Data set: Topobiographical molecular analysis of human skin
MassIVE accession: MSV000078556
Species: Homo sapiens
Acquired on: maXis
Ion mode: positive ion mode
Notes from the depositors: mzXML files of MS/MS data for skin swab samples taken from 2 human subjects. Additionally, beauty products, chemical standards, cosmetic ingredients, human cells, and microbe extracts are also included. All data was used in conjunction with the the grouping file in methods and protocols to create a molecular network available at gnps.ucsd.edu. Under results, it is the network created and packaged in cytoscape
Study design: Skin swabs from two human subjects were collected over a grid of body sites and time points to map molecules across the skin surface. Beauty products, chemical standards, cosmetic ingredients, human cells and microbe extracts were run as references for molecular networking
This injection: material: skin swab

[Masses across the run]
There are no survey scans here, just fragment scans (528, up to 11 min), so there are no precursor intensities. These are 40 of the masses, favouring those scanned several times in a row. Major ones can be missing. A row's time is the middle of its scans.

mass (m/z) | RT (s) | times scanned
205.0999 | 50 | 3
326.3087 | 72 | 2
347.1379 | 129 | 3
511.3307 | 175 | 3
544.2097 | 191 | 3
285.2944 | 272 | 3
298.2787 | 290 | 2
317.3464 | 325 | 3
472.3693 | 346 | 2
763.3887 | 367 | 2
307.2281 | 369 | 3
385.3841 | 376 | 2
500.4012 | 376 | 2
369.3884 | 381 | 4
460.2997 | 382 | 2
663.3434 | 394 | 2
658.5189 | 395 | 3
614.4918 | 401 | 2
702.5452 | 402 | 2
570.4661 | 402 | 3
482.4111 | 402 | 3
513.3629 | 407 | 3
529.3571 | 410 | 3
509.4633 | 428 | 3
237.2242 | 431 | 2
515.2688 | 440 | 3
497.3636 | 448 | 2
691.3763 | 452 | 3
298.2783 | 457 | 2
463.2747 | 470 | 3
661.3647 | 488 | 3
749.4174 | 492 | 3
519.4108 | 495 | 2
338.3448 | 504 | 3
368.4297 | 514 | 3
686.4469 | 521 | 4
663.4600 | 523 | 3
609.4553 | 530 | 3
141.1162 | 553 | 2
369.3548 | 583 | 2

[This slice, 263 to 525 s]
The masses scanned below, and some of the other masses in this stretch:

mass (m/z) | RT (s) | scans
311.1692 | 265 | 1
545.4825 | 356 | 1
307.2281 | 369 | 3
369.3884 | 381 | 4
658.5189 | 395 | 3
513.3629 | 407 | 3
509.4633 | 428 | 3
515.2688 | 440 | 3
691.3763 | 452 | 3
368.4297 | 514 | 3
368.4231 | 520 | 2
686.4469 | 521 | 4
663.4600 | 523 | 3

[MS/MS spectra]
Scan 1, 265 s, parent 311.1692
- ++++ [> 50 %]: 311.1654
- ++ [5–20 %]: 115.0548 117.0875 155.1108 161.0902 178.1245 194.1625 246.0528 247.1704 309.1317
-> Best ion formula, uncertain: C13H27O8+. The call may need more than this one scan.

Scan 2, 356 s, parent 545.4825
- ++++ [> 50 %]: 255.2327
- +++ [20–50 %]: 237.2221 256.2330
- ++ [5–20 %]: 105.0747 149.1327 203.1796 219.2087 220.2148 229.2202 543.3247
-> Best ion formula, uncertain: C32H65O6+. A better scan would help confirm this.
Peaks:
149.1327 C11H17+
203.1796 C15H23+
219.2087 C16H27+
237.2221 C16H29O+
255.2327 C16H31O2+

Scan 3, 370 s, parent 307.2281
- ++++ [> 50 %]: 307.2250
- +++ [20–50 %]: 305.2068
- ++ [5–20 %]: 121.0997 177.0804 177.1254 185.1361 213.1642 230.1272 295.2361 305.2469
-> Best ion formula, uncertain: C19H31O3+. A better scan would help confirm this.

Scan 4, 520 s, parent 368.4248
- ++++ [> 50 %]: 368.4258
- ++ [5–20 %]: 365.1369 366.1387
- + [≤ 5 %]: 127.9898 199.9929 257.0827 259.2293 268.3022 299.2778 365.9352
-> Best ion formula, uncertain: C25H54N+.

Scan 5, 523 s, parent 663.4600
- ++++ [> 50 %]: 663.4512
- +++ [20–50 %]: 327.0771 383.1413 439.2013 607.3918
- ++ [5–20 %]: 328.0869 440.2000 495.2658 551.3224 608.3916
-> Best ion formula, uncertain: C42H64O4P+.
Ranked candidates for C42H63O4P [M+H]+:
21% Tris(2,4-di-tert-butylphenyl)phosphate, CC(C)(C)c1ccc(OP(=O)(Oc2ccc(C(C)(C)C)cc2C(C)(C)C)Oc2ccc(C(C)(C)C)cc2C(C)(C)C)c(C(C)(C)C)c1
79% other
Peaks:
383.1413 C22H24O4P+
439.2013 C26H32O4P+
495.2658 C30H40O4P+
551.3224 C34H48O4P+
607.3918 C38H56O4P+ (loss of C4H8)
663.4512 precursor

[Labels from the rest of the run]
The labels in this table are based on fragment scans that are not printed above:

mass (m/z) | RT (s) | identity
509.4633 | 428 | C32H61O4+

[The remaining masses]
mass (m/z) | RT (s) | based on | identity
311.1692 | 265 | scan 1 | tentatively C13H27O8+
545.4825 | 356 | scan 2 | tentatively C32H65O6+
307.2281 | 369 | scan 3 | tentatively C19H31O3+
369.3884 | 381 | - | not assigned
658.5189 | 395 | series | probably a PEG-type polymer or detergent, in a series 44.026 Da apart in neutral mass
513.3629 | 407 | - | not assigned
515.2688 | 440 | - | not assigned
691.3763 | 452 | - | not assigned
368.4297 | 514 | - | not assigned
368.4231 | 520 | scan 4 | tentatively C25H54N+
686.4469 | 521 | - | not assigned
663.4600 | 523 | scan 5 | tentatively C42H64O4P+